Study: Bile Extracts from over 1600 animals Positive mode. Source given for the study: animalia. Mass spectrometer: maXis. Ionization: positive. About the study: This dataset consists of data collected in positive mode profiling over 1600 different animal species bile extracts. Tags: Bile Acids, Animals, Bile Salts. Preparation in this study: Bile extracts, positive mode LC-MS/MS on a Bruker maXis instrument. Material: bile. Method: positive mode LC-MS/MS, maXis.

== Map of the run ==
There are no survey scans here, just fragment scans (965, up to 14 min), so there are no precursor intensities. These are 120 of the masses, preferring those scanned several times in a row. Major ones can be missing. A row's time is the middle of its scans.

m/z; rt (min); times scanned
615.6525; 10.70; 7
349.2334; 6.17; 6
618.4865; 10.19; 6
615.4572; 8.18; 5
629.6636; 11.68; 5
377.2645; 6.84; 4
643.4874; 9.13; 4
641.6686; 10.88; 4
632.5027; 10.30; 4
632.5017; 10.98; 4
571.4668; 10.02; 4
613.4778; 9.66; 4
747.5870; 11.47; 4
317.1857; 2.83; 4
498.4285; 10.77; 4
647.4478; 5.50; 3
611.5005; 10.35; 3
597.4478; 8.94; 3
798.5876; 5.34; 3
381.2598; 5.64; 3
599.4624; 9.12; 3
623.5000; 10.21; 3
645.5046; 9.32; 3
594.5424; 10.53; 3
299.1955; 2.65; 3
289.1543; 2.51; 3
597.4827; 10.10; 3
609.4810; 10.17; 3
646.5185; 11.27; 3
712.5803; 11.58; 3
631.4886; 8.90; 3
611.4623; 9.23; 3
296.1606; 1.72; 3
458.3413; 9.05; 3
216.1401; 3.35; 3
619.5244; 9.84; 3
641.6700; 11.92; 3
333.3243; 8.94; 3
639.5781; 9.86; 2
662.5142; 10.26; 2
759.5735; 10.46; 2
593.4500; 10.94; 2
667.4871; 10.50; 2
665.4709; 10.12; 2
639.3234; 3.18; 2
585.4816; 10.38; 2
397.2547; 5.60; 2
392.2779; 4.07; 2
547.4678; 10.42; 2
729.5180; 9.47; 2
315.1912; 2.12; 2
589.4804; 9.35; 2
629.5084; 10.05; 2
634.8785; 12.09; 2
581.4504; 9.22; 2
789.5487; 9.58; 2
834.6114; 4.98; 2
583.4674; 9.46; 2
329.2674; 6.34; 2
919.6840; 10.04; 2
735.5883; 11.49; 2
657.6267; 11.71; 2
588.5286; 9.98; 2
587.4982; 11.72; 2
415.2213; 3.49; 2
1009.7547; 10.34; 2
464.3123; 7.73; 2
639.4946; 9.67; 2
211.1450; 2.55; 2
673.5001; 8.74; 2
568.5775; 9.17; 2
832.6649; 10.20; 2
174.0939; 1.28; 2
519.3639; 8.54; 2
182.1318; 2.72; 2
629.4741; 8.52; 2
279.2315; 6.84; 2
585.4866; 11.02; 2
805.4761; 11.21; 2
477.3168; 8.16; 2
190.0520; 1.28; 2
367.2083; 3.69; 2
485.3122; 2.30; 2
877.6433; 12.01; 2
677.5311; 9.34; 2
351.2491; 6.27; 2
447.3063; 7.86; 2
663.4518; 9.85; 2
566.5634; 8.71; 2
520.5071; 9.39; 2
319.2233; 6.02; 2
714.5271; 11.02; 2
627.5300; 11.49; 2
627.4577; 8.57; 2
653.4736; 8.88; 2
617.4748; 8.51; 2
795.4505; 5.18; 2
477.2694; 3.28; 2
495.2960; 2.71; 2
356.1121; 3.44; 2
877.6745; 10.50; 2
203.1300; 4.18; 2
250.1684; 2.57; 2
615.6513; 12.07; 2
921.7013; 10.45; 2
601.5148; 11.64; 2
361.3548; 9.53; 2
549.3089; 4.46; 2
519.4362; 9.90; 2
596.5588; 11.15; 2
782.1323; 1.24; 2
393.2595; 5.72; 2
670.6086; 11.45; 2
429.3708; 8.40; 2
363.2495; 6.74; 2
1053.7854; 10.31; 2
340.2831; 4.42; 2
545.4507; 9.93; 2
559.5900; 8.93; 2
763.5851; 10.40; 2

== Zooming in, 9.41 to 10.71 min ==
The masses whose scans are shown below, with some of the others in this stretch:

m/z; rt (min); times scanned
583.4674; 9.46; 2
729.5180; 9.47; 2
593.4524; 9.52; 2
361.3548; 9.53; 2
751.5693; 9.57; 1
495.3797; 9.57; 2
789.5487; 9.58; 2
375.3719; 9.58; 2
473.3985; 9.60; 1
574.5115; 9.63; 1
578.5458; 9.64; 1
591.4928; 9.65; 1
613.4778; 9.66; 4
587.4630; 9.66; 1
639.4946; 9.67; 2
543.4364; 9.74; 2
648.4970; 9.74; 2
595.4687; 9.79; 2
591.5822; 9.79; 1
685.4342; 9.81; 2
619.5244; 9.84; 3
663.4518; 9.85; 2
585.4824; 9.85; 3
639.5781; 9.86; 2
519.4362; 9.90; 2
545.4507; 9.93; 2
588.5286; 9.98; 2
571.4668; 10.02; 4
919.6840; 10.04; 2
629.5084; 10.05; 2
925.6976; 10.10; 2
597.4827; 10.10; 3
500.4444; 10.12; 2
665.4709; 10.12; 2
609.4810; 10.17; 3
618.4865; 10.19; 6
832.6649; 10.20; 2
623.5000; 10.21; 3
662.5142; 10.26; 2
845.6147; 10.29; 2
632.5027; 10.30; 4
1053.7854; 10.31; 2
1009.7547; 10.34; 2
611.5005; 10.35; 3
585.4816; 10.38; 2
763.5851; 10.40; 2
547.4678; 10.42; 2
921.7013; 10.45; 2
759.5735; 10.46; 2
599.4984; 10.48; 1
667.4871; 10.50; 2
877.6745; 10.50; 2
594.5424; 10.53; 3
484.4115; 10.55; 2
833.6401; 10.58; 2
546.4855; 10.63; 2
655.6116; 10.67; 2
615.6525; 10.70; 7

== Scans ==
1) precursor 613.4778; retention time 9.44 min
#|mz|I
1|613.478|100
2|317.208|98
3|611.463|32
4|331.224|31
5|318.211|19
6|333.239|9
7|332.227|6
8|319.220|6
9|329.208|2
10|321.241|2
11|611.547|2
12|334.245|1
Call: Ion formula probably C37H66NaO5+. A better scan would help confirm this. Estimated probability 0.71.

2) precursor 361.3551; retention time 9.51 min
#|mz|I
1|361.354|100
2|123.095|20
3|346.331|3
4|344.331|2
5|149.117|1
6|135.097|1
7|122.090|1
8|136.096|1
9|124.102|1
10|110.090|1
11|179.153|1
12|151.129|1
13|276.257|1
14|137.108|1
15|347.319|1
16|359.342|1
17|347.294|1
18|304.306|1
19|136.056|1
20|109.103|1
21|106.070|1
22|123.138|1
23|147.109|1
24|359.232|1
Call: Ion formula probably C24H45N2+. A better scan would help confirm this.

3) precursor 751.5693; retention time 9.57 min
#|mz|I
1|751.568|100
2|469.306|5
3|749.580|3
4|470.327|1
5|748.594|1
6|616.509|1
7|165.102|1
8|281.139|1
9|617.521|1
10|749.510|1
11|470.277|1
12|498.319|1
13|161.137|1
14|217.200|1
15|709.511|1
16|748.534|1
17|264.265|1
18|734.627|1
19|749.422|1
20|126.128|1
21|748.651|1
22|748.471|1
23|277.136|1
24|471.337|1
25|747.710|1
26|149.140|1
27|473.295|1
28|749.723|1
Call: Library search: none. No confident formula. Fragments with one fitting formula: 149.140 C5H17N4O+, 126.128 C8H16N+.

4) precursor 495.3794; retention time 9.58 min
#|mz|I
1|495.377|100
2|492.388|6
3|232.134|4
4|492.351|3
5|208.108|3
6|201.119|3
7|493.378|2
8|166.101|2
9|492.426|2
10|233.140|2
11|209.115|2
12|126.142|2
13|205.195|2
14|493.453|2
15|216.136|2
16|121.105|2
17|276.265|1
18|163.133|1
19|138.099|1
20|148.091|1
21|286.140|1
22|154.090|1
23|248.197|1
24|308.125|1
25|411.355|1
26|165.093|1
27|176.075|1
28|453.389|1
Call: Ion formula probably C31H52NaO3+. Another ion of the same compound would help confirm this.

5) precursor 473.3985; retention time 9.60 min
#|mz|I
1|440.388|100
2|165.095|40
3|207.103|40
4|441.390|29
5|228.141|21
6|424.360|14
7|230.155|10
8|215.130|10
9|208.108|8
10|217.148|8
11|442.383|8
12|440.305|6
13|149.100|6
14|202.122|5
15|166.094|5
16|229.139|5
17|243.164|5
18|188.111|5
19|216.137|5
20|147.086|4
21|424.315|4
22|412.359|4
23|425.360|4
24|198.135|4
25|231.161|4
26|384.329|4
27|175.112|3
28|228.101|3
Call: Ion formula probably C31H53O3+. Much of the strong signal is not assigned to this ion.

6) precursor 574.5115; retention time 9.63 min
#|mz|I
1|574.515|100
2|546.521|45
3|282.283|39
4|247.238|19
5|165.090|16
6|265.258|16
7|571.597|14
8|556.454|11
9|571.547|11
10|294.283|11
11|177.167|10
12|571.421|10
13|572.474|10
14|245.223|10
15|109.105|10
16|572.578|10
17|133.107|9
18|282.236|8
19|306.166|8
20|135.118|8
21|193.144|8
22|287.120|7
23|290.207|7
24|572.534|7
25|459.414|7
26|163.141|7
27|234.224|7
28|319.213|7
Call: Ion formula probably C35H69NNaO3+. Another ion of the same compound would help confirm this.

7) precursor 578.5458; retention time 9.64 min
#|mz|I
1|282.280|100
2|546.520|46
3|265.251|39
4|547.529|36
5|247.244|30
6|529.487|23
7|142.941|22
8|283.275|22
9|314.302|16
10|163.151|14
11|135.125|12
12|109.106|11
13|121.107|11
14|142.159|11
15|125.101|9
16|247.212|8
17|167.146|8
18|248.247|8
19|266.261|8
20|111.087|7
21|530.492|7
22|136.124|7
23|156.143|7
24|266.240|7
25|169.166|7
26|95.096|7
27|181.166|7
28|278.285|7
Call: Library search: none. Candidate ion formulas, none certain: C37H72NO3+ 0.22. Mass differences fit CH4O to 546.520. Fragments with one fitting formula: 142.159 C9H20N+.

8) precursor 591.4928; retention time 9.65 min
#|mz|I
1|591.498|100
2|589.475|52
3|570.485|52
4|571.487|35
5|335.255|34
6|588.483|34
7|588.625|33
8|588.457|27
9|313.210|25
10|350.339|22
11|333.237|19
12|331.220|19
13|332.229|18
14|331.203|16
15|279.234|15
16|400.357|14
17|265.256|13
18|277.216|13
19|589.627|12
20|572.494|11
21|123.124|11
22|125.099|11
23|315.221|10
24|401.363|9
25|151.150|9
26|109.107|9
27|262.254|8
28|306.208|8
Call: Ion formula probably C37H67O5+. A better scan would help confirm this. Much of the strong signal is not assigned to this ion.

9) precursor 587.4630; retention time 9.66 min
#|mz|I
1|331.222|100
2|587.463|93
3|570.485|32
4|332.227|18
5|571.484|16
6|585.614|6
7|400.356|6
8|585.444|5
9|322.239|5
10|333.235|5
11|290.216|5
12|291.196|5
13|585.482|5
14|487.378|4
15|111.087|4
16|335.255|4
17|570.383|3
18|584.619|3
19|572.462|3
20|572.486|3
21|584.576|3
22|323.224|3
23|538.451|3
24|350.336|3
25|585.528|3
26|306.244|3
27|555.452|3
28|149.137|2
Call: C35H64NaO5+; most likely C35H64O5 as [M+Na]+. No structure assigned. A better scan would help confirm this. Estimated probability 0.75.
Peak formulas, by exact mass:
  587.463 = precursor
  331.222 = C19H32NaO3+
  291.196 = C18H27O3+

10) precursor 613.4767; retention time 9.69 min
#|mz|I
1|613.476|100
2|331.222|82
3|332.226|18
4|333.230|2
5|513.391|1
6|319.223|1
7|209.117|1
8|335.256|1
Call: Ion formula probably C37H66NaO5+. A better scan would help confirm this. Estimated probability 0.68.
Peak formulas, by exact mass:
  613.476 = precursor
  331.222 = C19H32NaO3+

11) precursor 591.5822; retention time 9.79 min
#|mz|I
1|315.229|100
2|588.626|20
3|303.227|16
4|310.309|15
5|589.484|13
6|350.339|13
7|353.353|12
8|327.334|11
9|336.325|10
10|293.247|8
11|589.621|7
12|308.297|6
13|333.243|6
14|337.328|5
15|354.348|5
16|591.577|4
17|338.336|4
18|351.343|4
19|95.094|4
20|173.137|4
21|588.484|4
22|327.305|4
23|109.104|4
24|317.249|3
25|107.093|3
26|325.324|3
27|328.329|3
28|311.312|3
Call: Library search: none. Candidate ion formulas, none certain: C38H75N2O2+ 0.43.

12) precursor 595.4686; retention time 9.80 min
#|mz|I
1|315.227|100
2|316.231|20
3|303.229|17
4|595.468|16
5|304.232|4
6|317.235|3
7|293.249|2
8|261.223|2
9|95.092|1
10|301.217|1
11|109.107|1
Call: C37H64NaO4+; most likely C37H64O4 as [M+Na]+. No structure assigned. Estimated probability 0.80. Likely class: Fatty Acyls.
Candidates for C37H64O4 [M+Na]+, with the chance of each:
  CCCCCC=CCC=CCCCCCCCC(=O)OC(C=CCC=CCCCCCC)CCCCCCC(=O)O 0.21
  CCCCCC=CCC=CCCCCCCCC(=O)OC(C=CC=CCCCCCCCC(=O)OC)CCCCC (in silico) 0.04
  octadeca-9,12-dienoyloxymethyl octadeca-9,12-dienoate, CCCCCC=CCC=CCCCCCCCC(=O)OCOC(=O)CCCCCCCC=CCC=CCCCCC 0.04
  something else 0.71
Peak formulas, by exact mass:
  595.468 = precursor
  315.227 = C19H32NaO2+

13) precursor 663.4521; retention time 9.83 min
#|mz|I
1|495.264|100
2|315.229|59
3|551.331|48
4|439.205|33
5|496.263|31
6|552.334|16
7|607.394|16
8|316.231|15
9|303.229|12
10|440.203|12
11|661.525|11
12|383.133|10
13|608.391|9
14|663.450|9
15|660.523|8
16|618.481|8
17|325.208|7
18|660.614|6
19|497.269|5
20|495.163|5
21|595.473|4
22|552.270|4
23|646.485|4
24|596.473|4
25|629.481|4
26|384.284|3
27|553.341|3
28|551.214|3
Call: C42H64O4P+; most likely C42H63O4P as [M+H]+. No structure assigned. Estimated probability 0.88. Likely class: Organic phosphoric acids and derivatives.
Candidates for C42H63O4P [M+H]+, with the chance of each:
  Tris(2,4-di-tert-butylphenyl)phosphate, CC(C)(C)c1ccc(OP(=O)(Oc2ccc(C(C)(C)C)cc2C(C)(C)C)Oc2ccc(C(C)(C)C)cc2C(C)(C)C)c(C(C)(C)C)c1 0.34
  tris(2,6-ditert-butylphenyl) phosphate, CC(C)(C)c1cccc(C(C)(C)C)c1OP(=O)(Oc1c(C(C)(C)C)cccc1C(C)(C)C)Oc1c(C(C)(C)C)cccc1C(C)(C)C 0.07
  tris(2,3-ditert-butylphenyl) phosphate, CC(C)(C)c1cccc(OP(=O)(Oc2cccc(C(C)(C)C)c2C(C)(C)C)Oc2cccc(C(C)(C)C)c2C(C)(C)C)c1C(C)(C)C 0.05
  tris(2,5-ditert-butylphenyl) phosphate, CC(C)(C)c1ccc(C(C)(C)C)c(OP(=O)(Oc2cc(C(C)(C)C)ccc2C(C)(C)C)Oc2cc(C(C)(C)C)ccc2C(C)(C)C)c1 0.05
  CC(C)(C)c1cc(OP(=O)(Oc2ccc(C(C)(C)C)cc2C(C)(C)C)Oc2ccc(C(C)(C)C)cc2C(C)(C)C)cc(C(C)(C)C)c1 0.03
  something else 0.46
Peak formulas, by exact mass:
  663.450 = precursor
  607.394 = C38H56O4P+ (C4H8 lost)
  551.331 = C34H48O4P+
  495.264 = C30H40O4P+
  439.205 = C26H32O4P+

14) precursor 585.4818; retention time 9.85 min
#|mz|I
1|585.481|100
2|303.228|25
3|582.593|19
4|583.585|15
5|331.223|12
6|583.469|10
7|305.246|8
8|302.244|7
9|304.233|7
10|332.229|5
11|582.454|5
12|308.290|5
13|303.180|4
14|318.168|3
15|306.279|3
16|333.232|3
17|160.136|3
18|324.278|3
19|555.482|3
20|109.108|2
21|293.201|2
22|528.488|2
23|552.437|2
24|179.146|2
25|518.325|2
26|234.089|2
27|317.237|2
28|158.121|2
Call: Ion formula probably C38H65O4+. Another ion of the same compound would help confirm this.

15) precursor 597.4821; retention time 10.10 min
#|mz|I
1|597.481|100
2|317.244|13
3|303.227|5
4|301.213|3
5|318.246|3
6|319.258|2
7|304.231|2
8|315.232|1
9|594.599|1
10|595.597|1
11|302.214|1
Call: Ion formula probably C37H66NaO4+. A better scan would help confirm this. Estimated probability 0.68.
Candidates for C37H66O4 [M+Na]+, with the chance of each:
  8-[(Z)-octadec-9-enoyl]oxynonadeca-9,12-dienoic acid, CCCCCCC=CCC=CC(CCCCCCC(=O)O)OC(=O)CCCCCCCC=CCCCCCCCC 0.14
  something else 0.86
Peak formulas, by exact mass:
  597.481 = precursor
  319.258 = C19H36NaO2+
  317.244 = C19H34NaO2+
  303.227 = C18H32NaO2+
  301.213 = C18H30NaO2+

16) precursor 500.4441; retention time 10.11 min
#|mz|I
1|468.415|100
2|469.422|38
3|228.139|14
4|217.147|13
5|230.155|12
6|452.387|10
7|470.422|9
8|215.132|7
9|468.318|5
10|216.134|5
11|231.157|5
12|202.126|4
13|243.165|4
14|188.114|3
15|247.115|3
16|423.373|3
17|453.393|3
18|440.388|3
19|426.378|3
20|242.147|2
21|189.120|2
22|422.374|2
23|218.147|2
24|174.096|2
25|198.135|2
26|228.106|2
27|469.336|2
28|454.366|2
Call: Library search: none. Candidate ion formulas, none certain: C33H58NO2+ 0.74. If right, neutral C33H57NO2, [M+H]+. Assuming C33H58NO2+: assigned product ions: 468.415 C32H54NO+, 452.387 C31H50NO+, 230.155 C15H20NO+, 228.139 C15H18NO+.

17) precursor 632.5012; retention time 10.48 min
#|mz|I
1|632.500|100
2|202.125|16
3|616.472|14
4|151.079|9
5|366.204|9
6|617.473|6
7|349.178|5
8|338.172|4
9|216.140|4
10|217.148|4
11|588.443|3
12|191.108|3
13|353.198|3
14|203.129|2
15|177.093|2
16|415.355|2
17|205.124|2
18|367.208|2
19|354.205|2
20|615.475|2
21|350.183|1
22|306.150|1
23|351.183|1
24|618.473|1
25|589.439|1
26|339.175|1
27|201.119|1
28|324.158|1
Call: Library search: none. Candidate ion formulas, none certain: C34H70N3O5S+ 0.13. Mass differences fit NH3 to 615.475.

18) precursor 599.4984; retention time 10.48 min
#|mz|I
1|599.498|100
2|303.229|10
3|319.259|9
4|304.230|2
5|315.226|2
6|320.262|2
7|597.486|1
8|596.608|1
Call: Ion formula C37H68NaO4+; adduct and structure open. Estimated probability 0.92. Likely class: Fatty Acyls.
Peak formulas, by exact mass:
  599.498 = precursor
  319.259 = C19H36NaO2+
  315.226 = C19H32NaO2+

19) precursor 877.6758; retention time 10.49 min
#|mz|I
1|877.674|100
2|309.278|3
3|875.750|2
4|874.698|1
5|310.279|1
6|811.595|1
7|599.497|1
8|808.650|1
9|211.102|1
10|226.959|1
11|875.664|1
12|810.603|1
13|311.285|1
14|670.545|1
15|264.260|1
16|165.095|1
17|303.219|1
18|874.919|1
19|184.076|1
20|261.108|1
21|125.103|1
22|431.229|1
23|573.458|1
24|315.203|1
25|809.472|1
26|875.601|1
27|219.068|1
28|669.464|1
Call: Ion formula probably C51H94N2O7P+. Another ion of the same compound would help confirm this.

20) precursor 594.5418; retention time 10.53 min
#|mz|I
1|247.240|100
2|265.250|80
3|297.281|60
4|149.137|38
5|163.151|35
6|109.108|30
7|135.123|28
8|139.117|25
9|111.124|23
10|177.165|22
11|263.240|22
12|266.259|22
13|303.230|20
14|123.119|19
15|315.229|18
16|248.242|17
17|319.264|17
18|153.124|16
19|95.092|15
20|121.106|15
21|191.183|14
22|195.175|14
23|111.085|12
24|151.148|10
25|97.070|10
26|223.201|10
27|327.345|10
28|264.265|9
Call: C37H72NO4+; most likely C37H68O4 as [M+NH4]+. No structure assigned. Estimated probability 0.84. Likely class: Fatty Acyls. Another ion of the same compound would help confirm this.
Peak formulas, by exact mass:
  319.264 = C21H35O2+
  315.229 = C21H31O2+
  303.230 = C20H31O2+
  297.281 = C19H37O2+
  265.250 = C18H33O+
  247.240 = C18H31+
  195.175 = C13H23O+
  177.165 = C13H21+
  151.148 = C11H19+

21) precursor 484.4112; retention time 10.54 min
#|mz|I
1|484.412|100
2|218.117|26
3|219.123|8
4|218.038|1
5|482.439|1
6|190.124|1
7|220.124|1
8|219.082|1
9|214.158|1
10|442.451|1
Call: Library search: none. Candidate ion formulas, none certain: C32H54NO2+ 0.42.

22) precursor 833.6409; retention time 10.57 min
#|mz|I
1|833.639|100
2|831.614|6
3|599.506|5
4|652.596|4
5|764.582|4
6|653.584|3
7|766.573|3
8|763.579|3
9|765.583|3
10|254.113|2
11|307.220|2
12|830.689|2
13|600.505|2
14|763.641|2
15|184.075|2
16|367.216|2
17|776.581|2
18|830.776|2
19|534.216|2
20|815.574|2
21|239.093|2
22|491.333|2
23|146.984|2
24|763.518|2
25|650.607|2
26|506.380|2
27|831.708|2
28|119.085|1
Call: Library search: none. No confident formula. Mass differences fit C5H8 to 765.583, C6H12O6 to 653.584.

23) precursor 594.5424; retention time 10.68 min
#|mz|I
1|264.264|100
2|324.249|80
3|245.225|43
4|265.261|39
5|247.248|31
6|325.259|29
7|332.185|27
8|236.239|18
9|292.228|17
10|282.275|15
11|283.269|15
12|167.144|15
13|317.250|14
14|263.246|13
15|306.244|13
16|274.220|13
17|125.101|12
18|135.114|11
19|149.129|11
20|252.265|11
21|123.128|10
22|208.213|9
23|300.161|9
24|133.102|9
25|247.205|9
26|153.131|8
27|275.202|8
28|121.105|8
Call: Ion formula probably C37H72NO4+. Much of the strong signal is not assigned to this ion.

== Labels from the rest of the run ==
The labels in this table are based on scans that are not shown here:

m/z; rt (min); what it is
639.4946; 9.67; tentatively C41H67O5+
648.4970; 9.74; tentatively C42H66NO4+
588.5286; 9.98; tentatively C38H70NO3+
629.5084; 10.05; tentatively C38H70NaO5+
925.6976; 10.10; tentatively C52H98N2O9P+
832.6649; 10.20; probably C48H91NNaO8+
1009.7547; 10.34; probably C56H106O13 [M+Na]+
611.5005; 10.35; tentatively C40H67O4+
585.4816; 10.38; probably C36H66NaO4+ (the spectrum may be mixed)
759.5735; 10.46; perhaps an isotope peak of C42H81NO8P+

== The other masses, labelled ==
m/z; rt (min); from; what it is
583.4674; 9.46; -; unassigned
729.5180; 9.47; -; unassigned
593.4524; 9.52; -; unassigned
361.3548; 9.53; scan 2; tentatively C24H45N2+
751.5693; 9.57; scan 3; unassigned
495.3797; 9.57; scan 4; tentatively C31H52NaO3+
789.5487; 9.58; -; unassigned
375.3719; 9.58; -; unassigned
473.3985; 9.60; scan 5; tentatively C31H53O3+ (the spectrum may be mixed)
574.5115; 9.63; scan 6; tentatively C35H69NNaO3+
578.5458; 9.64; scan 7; unassigned
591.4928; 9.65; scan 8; tentatively C37H67O5+ (the spectrum may be mixed)
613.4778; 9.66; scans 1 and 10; tentatively C37H66NaO5+
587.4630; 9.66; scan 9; probably C35H64O5 [M+Na]+
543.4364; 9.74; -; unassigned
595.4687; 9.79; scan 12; probably C37H64O4 [M+Na]+
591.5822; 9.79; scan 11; unassigned
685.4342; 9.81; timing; probably [M+Na]+ of the molecule that gives 663.4518 (C42H63O4P)
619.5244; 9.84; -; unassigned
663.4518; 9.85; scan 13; probably C42H63O4P [M+H]+
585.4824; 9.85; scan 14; tentatively C38H65O4+
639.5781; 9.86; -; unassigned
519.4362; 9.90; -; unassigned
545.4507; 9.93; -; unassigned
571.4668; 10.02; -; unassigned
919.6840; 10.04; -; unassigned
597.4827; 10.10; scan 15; tentatively C37H66NaO4+
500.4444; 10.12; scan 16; unassigned
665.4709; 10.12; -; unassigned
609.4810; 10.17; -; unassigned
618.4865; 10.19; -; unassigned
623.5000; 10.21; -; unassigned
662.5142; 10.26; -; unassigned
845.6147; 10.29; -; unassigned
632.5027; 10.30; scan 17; unassigned
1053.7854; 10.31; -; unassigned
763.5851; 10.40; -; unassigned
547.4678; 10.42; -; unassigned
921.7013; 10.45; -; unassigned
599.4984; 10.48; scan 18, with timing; probably [M+Na]+ of the molecule that gives 594.5424 (C37H68O4)
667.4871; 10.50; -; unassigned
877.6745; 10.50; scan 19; tentatively C51H94N2O7P+
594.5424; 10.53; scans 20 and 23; probably C37H68O4 [M+NH4]+
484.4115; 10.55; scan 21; unassigned
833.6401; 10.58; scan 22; unassigned
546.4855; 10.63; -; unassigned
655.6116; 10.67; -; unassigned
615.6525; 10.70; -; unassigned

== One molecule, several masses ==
- At 9.85 min, 2 masses probably come from one molecule, C42H63O4P: 663.4518 [M+H]+ and 685.4342 [M+Na]+.
- At 10.53 min, 2 masses probably come from one molecule, C37H68O4: 594.5424 [M+NH4]+ and 599.4984 [M+Na]+.